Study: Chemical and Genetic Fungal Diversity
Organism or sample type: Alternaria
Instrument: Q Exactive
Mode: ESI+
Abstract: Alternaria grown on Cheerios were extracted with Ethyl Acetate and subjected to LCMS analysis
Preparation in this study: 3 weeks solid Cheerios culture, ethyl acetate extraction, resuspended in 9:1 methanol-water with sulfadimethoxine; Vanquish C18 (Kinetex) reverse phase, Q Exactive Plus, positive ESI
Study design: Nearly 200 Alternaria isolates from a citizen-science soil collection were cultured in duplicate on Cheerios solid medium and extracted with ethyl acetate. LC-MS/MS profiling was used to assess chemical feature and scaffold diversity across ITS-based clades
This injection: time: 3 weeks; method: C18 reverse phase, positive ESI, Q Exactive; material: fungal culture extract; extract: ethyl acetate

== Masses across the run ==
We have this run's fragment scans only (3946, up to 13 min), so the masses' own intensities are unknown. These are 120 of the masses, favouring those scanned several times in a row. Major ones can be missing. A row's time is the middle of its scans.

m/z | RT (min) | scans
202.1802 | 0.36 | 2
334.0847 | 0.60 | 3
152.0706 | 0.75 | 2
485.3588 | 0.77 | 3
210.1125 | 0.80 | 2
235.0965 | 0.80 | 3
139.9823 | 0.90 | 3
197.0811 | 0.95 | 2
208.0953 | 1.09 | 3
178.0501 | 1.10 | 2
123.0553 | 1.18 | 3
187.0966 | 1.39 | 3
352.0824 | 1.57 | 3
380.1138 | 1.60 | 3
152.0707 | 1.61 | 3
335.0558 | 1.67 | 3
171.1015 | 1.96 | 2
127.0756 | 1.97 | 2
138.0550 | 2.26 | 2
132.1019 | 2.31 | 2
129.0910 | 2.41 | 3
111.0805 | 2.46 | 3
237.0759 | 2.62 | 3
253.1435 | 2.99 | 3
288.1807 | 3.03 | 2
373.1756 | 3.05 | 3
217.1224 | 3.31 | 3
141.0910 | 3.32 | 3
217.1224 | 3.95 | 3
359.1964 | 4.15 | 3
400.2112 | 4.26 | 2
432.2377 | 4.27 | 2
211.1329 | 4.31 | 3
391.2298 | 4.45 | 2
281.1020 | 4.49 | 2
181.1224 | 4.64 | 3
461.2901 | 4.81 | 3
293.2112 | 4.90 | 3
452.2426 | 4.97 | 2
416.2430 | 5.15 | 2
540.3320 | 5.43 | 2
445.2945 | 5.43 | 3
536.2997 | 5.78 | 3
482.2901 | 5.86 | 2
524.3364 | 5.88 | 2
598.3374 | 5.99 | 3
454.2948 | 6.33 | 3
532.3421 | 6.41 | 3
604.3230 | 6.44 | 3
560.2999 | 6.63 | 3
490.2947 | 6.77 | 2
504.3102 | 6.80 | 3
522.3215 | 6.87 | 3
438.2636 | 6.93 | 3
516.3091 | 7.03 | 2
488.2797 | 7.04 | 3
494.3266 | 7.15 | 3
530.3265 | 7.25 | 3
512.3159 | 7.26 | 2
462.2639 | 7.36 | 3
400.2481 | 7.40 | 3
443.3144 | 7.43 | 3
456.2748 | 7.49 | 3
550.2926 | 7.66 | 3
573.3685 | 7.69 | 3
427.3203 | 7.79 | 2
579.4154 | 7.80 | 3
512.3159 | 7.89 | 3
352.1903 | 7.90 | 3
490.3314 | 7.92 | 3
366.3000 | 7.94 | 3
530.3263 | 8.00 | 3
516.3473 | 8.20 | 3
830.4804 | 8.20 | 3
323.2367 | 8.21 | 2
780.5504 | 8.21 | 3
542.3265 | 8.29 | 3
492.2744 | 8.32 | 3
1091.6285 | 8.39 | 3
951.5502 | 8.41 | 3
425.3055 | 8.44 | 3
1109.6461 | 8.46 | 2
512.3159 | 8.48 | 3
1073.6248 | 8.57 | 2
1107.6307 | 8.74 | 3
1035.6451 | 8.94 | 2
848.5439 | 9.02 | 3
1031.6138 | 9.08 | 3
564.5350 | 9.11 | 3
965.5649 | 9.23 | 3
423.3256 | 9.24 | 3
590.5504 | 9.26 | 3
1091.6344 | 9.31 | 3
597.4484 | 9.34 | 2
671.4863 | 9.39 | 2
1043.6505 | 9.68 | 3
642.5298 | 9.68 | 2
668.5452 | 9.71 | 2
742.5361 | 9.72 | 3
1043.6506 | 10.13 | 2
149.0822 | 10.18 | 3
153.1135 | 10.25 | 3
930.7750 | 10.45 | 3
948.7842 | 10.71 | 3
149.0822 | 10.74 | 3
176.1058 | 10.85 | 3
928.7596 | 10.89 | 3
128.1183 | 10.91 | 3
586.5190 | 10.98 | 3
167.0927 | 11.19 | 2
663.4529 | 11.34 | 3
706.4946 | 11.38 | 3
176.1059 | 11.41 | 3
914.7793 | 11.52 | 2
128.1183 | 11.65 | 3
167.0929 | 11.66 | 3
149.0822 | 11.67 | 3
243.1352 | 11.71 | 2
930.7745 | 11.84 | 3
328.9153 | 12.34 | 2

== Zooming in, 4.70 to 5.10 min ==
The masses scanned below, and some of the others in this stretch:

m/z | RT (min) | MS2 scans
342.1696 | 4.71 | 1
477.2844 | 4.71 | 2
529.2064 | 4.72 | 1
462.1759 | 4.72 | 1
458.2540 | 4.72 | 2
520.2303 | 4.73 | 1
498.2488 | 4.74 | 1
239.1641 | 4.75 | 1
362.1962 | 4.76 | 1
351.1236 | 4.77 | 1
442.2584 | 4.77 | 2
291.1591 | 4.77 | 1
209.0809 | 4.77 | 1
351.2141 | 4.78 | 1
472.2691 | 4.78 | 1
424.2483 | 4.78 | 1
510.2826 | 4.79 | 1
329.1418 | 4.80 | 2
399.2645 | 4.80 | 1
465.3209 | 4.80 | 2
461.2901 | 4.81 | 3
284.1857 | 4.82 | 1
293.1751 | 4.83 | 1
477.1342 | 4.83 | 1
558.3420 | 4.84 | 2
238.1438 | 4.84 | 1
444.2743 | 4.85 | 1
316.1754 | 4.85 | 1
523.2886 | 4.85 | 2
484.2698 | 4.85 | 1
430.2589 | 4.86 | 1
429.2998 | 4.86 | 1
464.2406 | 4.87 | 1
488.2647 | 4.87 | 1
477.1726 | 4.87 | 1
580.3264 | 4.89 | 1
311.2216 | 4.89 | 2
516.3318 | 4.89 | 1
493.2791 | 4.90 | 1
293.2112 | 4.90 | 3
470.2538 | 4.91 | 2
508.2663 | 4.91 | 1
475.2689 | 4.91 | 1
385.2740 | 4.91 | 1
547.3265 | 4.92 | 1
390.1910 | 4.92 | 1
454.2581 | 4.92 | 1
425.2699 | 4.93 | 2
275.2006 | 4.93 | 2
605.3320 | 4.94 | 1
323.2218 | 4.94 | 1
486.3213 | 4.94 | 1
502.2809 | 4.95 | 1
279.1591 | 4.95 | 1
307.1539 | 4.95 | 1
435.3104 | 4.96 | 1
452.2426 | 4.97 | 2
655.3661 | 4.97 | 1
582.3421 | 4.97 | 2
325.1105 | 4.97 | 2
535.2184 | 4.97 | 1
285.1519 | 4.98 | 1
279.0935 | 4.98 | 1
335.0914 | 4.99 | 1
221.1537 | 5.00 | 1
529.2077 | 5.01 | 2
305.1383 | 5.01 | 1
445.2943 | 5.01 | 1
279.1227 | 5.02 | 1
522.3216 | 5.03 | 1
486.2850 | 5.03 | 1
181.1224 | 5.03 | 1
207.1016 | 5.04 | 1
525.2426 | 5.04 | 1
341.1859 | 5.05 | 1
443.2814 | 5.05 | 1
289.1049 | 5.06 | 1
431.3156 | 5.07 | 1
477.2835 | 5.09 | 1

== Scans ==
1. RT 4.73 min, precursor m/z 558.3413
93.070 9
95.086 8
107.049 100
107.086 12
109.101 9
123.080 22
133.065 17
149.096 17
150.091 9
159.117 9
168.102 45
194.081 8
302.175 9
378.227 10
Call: C32H48NO7+; most likely C32H47NO7 as [M+H]+. No structure assigned. Estimated probability 0.83.
Peak assignments: 378.227 C21H32NO5+ | 302.175 C18H24NO3+ | 194.081 C10H12NO3+ | 168.102 C9H14NO2+ | 159.117 C12H15+ | 150.091 C9H12NO+ | 149.096 C10H13O+ | 133.065 C9H9O+ | 123.080 C8H11O+ | 109.101 C8H13+ | 107.086 C8H11+ | 107.049 C7H7O+ | 95.086 C7H11+ | 93.070 C7H9+

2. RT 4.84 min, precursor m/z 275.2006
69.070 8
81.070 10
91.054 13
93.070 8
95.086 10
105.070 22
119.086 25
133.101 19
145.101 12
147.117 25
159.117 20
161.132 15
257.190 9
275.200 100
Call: The ion is C18H27O2+. Estimated probability 1.00. Class: Fatty Acyls.
Peak assignments: 275.200 C18H27O2+ (precursor) | 257.190 C18H25O+ | 161.132 C12H17+ | 159.117 C12H15+ | 145.101 C11H13+ | 119.086 C9H11+ | 105.070 C8H9+ | 95.086 C7H11+ | 93.070 C7H9+ | 91.054 C7H7+ | 81.070 C6H9+ | 69.070 C5H9+

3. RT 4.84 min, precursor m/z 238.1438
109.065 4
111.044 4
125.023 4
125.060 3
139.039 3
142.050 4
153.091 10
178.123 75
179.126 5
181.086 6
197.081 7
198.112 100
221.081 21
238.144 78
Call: The ion is C13H20NO3+. Estimated probability 1.00.
Peak assignments: 238.144 C13H20NO3+ (precursor) | 198.112 C10H16NO3+ | 181.086 C10H13O3+ | 178.123 C11H16NO+ | 153.091 C9H13O2+ | 142.050 C6H8NO3+ | 125.023 C6H5O3+

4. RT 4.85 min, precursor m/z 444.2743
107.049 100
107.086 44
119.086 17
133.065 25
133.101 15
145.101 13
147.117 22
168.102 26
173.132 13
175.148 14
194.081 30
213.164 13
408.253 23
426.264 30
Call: The ion is C26H38NO5+. Estimated probability 1.00.
Peak assignments: 426.264 C26H36NO4+ | 408.253 C26H34NO3+ | 213.164 C16H21+ | 194.081 C10H12NO3+ | 175.148 C13H19+ | 173.132 C13H17+ | 168.102 C9H14NO2+ | 145.101 C11H13+ | 133.065 C9H9O+ | 119.086 C9H11+ | 107.086 C8H11+ | 107.049 C7H7O+

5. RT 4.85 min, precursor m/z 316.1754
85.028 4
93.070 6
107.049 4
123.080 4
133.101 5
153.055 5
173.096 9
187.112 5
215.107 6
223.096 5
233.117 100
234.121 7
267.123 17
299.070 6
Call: C15H26NO6+; most likely C15H22O6 as [M+NH4]+. No structure assigned. Estimated probability 0.96.
Peak assignments: 267.123 C14H19O5+ | 233.117 C14H17O3+ | 223.096 C12H15O4+ | 215.107 C14H15O2+ | 187.112 C13H15O+ | 173.096 C12H13O+ | 153.055 C8H9O3+ | 123.080 C8H11O+ | 93.070 C7H9+

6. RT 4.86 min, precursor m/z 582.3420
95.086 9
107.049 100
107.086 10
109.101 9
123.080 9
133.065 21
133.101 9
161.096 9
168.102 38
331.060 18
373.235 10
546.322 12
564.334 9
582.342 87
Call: Ion formula probably C34H48NO7+. Estimated probability 0.77.
Peak assignments: 582.342 C34H48NO7+ (precursor) | 564.334 C34H46NO6+ | 546.322 C34H44NO5+ | 168.102 C9H14NO2+ | 161.096 C11H13O+ | 133.065 C9H9O+ | 123.080 C8H11O+ | 109.101 C8H13+ | 107.086 C8H11+ | 107.049 C7H7O+ | 95.086 C7H11+

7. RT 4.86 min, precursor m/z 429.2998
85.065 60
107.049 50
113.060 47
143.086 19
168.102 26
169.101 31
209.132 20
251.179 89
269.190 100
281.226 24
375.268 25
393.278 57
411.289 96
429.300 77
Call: The ion is C27H41O4+. Estimated probability 1.00.
Peak assignments: 429.300 C27H41O4+ (precursor) | 411.289 C27H39O3+ | 393.278 C27H37O2+ | 375.268 C27H35O+ | 281.226 C21H29+ | 269.190 C19H25O+ | 251.179 C19H23+ | 209.132 C16H17+ | 169.101 C13H13+ | 143.086 C11H11+ | 113.060 C6H9O2+ | 107.049 C7H7O+ | 85.065 C5H9O+

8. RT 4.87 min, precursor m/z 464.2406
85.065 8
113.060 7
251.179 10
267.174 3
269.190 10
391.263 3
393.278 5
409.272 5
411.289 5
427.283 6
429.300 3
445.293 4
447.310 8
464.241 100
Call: The ion is C26H35NNaO5+. This ion alone may not settle the call. Estimated probability 0.96.
Peak assignments: 464.241 C26H35NNaO5+ (precursor) | 269.190 C19H25O+ | 267.174 C19H23O+ | 251.179 C19H23+ | 113.060 C6H9O2+ | 85.065 C5H9O+

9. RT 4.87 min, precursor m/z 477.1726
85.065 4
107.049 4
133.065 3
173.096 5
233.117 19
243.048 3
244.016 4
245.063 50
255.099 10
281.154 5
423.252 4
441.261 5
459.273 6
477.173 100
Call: C22H30NaO10+; most likely C22H30O10 as [M+Na]+. No structure assigned. Estimated probability 0.96.
Peak assignments: 477.173 C22H30NaO10+ (precursor) | 281.154 C19H21O2+ | 255.099 C14H16NaO3+ | 245.063 C8H14NaO7+ | 243.048 C8H12NaO7+ | 233.117 C14H17O3+ | 173.096 C12H13O+ | 133.065 C9H9O+ | 107.049 C7H7O+ | 85.065 C5H9O+

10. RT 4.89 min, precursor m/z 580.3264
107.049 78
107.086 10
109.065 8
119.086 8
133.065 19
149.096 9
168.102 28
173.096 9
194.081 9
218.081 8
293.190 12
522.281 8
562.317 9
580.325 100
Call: Precursor loses H2O to 562.317. Ranked ion formulas (unconfirmed): C34H46NO7+, score 0.72; C27H51NO10P+, score 0.24. Under C34H46NO7+: assigned product ions: 562.317 C34H44NO6+, 293.190 C21H25O+, 218.081 C12H12NO3+, 194.081 C10H12NO3+, 173.096 C12H13O+, 168.102 C9H14NO2+, 149.096 C10H13O+, 133.065 C9H9O+, 119.086 C9H11+, 109.065 C7H9O+, 107.086 C8H11+, 107.049 C7H7O+. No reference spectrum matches.

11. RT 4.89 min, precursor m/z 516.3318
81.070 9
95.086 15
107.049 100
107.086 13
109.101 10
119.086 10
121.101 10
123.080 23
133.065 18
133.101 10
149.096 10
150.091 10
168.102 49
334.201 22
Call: C30H46NO6+; most likely C30H45NO6 as [M+H]+. No structure assigned. Estimated probability 0.84.
Peak assignments: 334.201 C19H28NO4+ | 168.102 C9H14NO2+ | 150.091 C9H12NO+ | 149.096 C10H13O+ | 133.065 C9H9O+ | 123.080 C8H11O+ | 119.086 C9H11+ | 109.101 C8H13+ | 107.086 C8H11+ | 107.049 C7H7O+ | 95.086 C7H11+ | 81.070 C6H9+

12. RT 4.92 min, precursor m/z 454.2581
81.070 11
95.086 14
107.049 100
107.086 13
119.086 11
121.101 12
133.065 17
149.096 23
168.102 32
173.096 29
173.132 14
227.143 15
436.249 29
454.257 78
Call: The ion is C27H36NO5+. Estimated probability 0.99.
Peak assignments: 454.257 C27H36NO5+ (precursor) | 436.249 C27H34NO4+ | 227.143 C16H19O+ | 173.132 C13H17+ | 173.096 C12H13O+ | 168.102 C9H14NO2+ | 149.096 C10H13O+ | 133.065 C9H9O+ | 119.086 C9H11+ | 107.086 C8H11+ | 107.049 C7H7O+ | 95.086 C7H11+ | 81.070 C6H9+

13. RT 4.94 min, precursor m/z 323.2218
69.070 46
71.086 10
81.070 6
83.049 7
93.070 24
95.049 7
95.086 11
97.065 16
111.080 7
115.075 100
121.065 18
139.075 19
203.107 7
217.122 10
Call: Ion formula probably C19H31O4+. Estimated probability 0.90.
Peak assignments: 139.075 C8H11O2+ | 121.065 C8H9O+ | 115.075 C6H11O2+ | 111.080 C7H11O+ | 97.065 C6H9O+ | 95.086 C7H11+ | 95.049 C6H7O+ | 93.070 C7H9+ | 83.049 C5H7O+ | 81.070 C6H9+ | 71.086 C5H11+ | 69.070 C5H9+

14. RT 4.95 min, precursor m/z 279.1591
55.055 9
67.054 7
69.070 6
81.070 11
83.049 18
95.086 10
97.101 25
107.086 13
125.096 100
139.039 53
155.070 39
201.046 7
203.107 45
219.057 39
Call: The ion is C16H23O4+. Estimated probability 1.00.
Peak assignments: 203.107 C13H15O2+ | 155.070 C8H11O3+ | 139.039 C7H7O3+ | 125.096 C8H13O+ | 107.086 C8H11+ | 97.101 C7H13+ | 95.086 C7H11+ | 83.049 C5H7O+ | 81.070 C6H9+ | 69.070 C5H9+ | 67.054 C5H7+ | 55.055 C4H7+

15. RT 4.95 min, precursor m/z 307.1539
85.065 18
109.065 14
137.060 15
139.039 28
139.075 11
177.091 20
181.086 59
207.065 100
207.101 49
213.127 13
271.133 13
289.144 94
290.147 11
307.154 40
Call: C17H23O5+; most likely C17H22O5 as [M+H]+. No structure assigned. Estimated probability 0.82.
Peak assignments: 307.154 C17H23O5+ (precursor) | 289.144 C17H21O4+ | 271.133 C17H19O3+ | 213.127 C15H17O+ | 207.101 C12H15O3+ | 207.065 C11H11O4+ | 181.086 C10H13O3+ | 177.091 C11H13O2+ | 139.075 C8H11O2+ | 139.039 C7H7O3+ | 137.060 C8H9O2+ | 109.065 C7H9O+ | 85.065 C5H9O+

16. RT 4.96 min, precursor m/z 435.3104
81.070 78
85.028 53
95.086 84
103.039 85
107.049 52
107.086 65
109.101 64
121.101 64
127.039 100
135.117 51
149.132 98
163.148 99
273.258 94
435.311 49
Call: The ion is C26H43O5+. Estimated probability 0.95. Class: Prenol lipids.
Peak assignments: 435.311 C26H43O5+ (precursor) | 273.258 C20H33+ | 163.148 C12H19+ | 149.132 C11H17+ | 127.039 C6H7O3+ | 109.101 C8H13+ | 107.086 C8H11+ | 107.049 C7H7O+ | 103.039 C4H7O3+ | 95.086 C7H11+ | 85.028 C4H5O2+ | 81.070 C6H9+

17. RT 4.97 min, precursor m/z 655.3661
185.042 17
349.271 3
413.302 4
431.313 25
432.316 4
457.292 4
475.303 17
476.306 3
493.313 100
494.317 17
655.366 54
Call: C32H56NaO12+; most likely C32H56O12 as [M+Na]+. No structure assigned. Estimated probability 0.94. Class: Prenol lipids.
Peak assignments: 655.366 C32H56NaO12+ (precursor) | 493.313 C26H46NaO7+ | 475.303 C26H44NaO6+ | 431.313 C25H44NaO4+ | 185.042 C6H10NaO5+

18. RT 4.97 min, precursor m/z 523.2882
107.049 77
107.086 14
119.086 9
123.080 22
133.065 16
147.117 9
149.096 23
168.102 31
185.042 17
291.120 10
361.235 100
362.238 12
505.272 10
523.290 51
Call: C26H44NaO9+; most likely C26H44O9 as [M+Na]+. No structure assigned. Estimated probability 0.97.
Peak assignments: 523.290 C26H44NaO9+ (precursor) | 361.235 C20H34NaO4+ | 291.120 C14H20NaO5+ | 185.042 C6H10NaO5+ | 149.096 C10H13O+ | 133.065 C9H9O+ | 123.080 C8H11O+ | 119.086 C9H11+ | 107.086 C8H11+ | 107.049 C7H7O+

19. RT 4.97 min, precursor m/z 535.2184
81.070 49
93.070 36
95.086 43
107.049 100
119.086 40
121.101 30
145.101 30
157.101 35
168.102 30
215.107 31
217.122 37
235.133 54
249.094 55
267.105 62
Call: Low-mass fragments fit 157.101 C12H13+, 145.101 C11H13+, 119.086 C9H11+, 107.049 C7H7O+, 95.086 C7H11+, 93.070 C7H9+, 81.070 C6H9+. Ranked ion formulas (unconfirmed): C31H36ClN2O2S+, score 0.21. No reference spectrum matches.

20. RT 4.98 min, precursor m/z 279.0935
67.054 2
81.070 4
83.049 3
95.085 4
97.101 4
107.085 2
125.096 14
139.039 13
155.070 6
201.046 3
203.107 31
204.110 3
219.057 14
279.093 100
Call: Ion formula probably C18H16OP+. A better scan would help confirm this.

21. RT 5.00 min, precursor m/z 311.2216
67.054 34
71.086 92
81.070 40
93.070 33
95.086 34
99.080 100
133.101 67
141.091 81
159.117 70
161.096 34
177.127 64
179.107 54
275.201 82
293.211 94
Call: The ion is C18H31O4+. Estimated probability 1.00.
Peak assignments: 293.211 C18H29O3+ | 275.201 C18H27O2+ | 179.107 C11H15O2+ | 177.127 C12H17O+ | 161.096 C11H13O+ | 159.117 C12H15+ | 141.091 C8H13O2+ | 99.080 C6H11O+ | 95.086 C7H11+ | 93.070 C7H9+ | 81.070 C6H9+ | 71.086 C5H11+ | 67.054 C5H7+

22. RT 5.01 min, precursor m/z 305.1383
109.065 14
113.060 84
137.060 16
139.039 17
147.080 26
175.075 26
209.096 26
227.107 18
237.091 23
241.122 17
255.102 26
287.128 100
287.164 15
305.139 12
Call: The ion is C17H21O5+. Estimated probability 1.00.
Peak assignments: 305.139 C17H21O5+ (precursor) | 287.128 C17H19O4+ | 255.102 C16H15O3+ | 241.122 C16H17O2+ | 237.091 C16H13O2+ | 227.107 C15H15O2+ | 209.096 C15H13O+ | 175.075 C11H11O2+ | 147.080 C10H11O+ | 139.039 C7H7O3+ | 137.060 C8H9O2+ | 113.060 C6H9O2+ | 109.065 C7H9O+

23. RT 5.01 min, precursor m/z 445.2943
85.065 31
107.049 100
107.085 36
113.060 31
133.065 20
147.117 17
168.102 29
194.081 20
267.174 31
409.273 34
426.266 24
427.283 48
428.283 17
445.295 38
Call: The ion is C27H41O5+. Estimated probability 1.00.
Peak assignments: 445.295 C27H41O5+ (precursor) | 427.283 C27H39O4+ | 409.273 C27H37O3+ | 267.174 C19H23O+ | 133.065 C9H9O+ | 113.060 C6H9O2+ | 107.085 C8H11+ | 107.049 C7H7O+ | 85.065 C5H9O+

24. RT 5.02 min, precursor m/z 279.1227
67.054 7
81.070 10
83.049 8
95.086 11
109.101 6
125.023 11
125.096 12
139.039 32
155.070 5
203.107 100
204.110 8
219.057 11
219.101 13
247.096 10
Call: C15H19O5+; most likely C15H18O5 as [M+H]+. No structure assigned. Estimated probability 0.85.
Peak assignments: 247.096 C14H15O4+ | 219.101 C13H15O3+ | 203.107 C13H15O2+ | 155.070 C8H11O3+ | 139.039 C7H7O3+ | 125.096 C8H13O+ | 125.023 C6H5O3+ | 109.101 C8H13+ | 95.086 C7H11+ | 83.049 C5H7O+ | 81.070 C6H9+ | 67.054 C5H7+

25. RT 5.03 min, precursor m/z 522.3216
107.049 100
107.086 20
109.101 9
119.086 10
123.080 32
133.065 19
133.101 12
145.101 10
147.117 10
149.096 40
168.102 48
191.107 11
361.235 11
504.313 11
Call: The ion is best explained as C32H44NO5+.
Peak assignments: 191.107 C12H15O2+ | 168.102 C9H14NO2+ | 149.096 C10H13O+ | 145.101 C11H13+ | 133.065 C9H9O+ | 123.080 C8H11O+ | 119.086 C9H11+ | 109.101 C8H13+ | 107.086 C8H11+ | 107.049 C7H7O+

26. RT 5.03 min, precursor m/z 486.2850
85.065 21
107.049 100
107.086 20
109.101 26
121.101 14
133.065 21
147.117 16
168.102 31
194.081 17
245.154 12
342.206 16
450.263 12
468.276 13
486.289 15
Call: The ion is C28H40NO6+. Estimated probability 0.99.
Peak assignments: 486.289 C28H40NO6+ (precursor) | 468.276 C28H38NO5+ | 450.263 C28H36NO4+ | 342.206 C21H28NO3+ | 245.154 C16H21O2+ | 194.081 C10H12NO3+ | 168.102 C9H14NO2+ | 133.065 C9H9O+ | 109.101 C8H13+ | 107.086 C8H11+ | 107.049 C7H7O+ | 85.065 C5H9O+

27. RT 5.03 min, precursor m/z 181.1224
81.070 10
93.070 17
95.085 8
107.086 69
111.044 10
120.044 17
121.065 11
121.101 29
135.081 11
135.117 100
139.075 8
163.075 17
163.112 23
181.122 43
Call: Formula C11H16O2, ion [M+H]+. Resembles Dihydroactinidiolide (C1(C)(C)CCCC2(C)OC(=O)C=C12) but not peak for peak; possibly an isomer. Class: Organoheterocyclic compounds / Benzofurans.
Peak assignments: 181.122 C11H17O2+ (precursor) | 163.112 C11H15O+ | 139.075 C8H11O2+ | 121.065 C8H9O+ | 111.044 C6H7O2+ | 107.086 C8H11+ | 95.085 C7H11+ | 93.070 C7H9+ | 81.070 C6H9+

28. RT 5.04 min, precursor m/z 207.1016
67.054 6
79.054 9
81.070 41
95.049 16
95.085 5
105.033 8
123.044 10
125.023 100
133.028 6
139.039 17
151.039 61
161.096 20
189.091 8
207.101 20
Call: The ion is C12H15O3+. Estimated probability 1.00.
Peak assignments: 207.101 C12H15O3+ (precursor) | 189.091 C12H13O2+ | 161.096 C11H13O+ | 151.039 C8H7O3+ | 139.039 C7H7O3+ | 133.028 C8H5O2+ | 125.023 C6H5O3+ | 123.044 C7H7O2+ | 105.033 C7H5O+ | 95.085 C7H11+ | 95.049 C6H7O+ | 81.070 C6H9+ | 79.054 C6H7+ | 67.054 C5H7+

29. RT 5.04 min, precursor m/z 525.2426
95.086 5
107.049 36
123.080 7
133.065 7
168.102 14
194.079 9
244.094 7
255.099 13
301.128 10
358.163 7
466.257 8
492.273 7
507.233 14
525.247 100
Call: Precursor loses H2O to 507.233. Low-mass fragments fit 123.080 C8H11O+, 107.049 C7H7O+, 95.086 C7H11+. No formula scored well. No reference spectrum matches.

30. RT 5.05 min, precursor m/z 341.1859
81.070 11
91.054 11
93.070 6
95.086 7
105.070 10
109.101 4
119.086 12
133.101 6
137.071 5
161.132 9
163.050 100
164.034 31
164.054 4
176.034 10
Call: Ranked ion formulas (unconfirmed): C20H25N2O3+, score 0.79. Top candidate: [M+H]+ of C20H24N2O3. Under C20H25N2O3+: assigned product ions: 176.034 C9H6NO3+, 164.034 C8H6NO3+, 163.050 C8H7N2O2+, 161.132 C12H17+, 137.071 C7H9N2O+, 119.086 C9H11+, 105.070 C8H9+, 95.086 C7H11+, 93.070 C7H9+, 91.054 C7H7+, 81.070 C6H9+. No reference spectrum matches.

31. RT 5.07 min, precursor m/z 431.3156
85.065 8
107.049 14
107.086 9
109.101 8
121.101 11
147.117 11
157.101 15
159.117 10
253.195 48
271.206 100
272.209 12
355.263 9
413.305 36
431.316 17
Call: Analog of diosgenin (CC1CCC2(OC1)OC1CC3C4CC=C5CC(O)CCC5(C)C4CCC3(C)C1C2C); mass difference +15.9949, +O. So [M+H]+ of C27H42O4. Probably an extra oxygen (hydroxylated or oxidized form); the site is not known. Treat the relationship as a lead only.
Peak assignments: 431.316 C27H43O4+ (precursor) | 271.206 C19H27O+ | 253.195 C19H25+ | 159.117 C12H15+ | 157.101 C12H13+ | 109.101 C8H13+ | 107.086 C8H11+ | 107.049 C7H7O+

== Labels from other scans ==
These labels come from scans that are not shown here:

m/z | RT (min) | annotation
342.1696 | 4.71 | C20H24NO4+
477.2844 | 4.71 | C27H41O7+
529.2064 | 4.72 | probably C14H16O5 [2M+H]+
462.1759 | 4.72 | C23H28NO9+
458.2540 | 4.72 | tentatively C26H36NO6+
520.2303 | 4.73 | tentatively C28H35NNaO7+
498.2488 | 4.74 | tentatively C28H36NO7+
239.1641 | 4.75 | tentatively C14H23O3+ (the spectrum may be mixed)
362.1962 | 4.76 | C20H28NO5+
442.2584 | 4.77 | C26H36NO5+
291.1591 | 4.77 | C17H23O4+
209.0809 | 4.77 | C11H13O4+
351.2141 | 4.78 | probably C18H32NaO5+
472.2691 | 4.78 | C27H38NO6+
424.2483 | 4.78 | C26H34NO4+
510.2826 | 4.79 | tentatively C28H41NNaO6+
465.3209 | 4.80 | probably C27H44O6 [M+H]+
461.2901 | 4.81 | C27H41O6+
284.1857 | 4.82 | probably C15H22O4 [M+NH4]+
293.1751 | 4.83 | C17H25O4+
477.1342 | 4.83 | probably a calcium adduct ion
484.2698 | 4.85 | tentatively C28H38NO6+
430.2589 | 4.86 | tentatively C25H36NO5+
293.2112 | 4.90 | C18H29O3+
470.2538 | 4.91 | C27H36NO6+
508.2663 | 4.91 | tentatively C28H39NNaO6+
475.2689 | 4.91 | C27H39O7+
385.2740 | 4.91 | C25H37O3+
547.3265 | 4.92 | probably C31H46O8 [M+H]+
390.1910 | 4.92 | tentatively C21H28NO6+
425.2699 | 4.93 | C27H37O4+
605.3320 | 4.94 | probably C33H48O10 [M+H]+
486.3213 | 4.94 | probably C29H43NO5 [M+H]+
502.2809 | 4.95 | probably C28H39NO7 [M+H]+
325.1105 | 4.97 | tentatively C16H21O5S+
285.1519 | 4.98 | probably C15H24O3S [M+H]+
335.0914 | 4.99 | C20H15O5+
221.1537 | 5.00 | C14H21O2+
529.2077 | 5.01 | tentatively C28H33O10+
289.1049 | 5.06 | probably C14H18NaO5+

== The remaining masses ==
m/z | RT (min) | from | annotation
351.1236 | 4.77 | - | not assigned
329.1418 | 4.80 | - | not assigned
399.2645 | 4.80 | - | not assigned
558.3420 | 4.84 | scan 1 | probably C32H47NO7 [M+H]+
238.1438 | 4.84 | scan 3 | C13H20NO3+
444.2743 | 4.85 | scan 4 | C26H38NO5+
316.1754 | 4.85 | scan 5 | probably C15H22O6 [M+NH4]+
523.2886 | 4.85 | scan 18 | probably C26H44O9 [M+Na]+
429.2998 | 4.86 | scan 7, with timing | probably [M+H-2H2O]+ of the molecule that gives 465.3209 (C27H44O6)
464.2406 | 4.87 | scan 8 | probably C26H35NNaO5+
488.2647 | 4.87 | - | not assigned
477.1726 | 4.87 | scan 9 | probably C22H30O10 [M+Na]+
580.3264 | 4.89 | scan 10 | not assigned
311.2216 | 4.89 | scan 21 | C18H31O4+
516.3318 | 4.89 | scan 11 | probably C30H45NO6 [M+H]+
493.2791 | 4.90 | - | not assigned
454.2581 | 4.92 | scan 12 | C27H36NO5+
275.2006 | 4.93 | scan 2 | C18H27O2+
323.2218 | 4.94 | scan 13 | tentatively C19H31O4+
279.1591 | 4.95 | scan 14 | C16H23O4+
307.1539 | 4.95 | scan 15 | probably C17H22O5 [M+H]+
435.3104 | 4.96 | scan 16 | C26H43O5+
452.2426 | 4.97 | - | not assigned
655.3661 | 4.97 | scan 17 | probably C32H56O12 [M+Na]+
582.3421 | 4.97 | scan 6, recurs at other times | tentatively C34H48NO7+ (perhaps background, or a peak's tail)
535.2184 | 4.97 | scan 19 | not assigned
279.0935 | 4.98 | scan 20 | tentatively C18H16OP+
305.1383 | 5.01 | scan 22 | C17H21O5+
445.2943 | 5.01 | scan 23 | C27H41O5+
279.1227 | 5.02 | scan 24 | probably C15H18O5 [M+H]+
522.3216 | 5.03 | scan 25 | C32H44NO5+
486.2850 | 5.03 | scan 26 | C28H40NO6+
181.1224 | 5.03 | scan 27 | tentatively Dihydroactinidiolide or an isomer, C11H16O2 [M+H]+
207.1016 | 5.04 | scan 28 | C12H15O3+
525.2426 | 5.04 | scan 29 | not assigned
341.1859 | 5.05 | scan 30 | not assigned
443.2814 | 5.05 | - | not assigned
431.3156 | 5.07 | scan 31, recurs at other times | probably C27H42O4 [M+H]+ (perhaps background, or a peak's tail)
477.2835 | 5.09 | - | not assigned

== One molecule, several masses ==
- At 4.80 min, 2 masses probably come from one molecule, C27H44O6: 465.3209 [M+H]+ and 429.2998 [M+H-2H2O]+.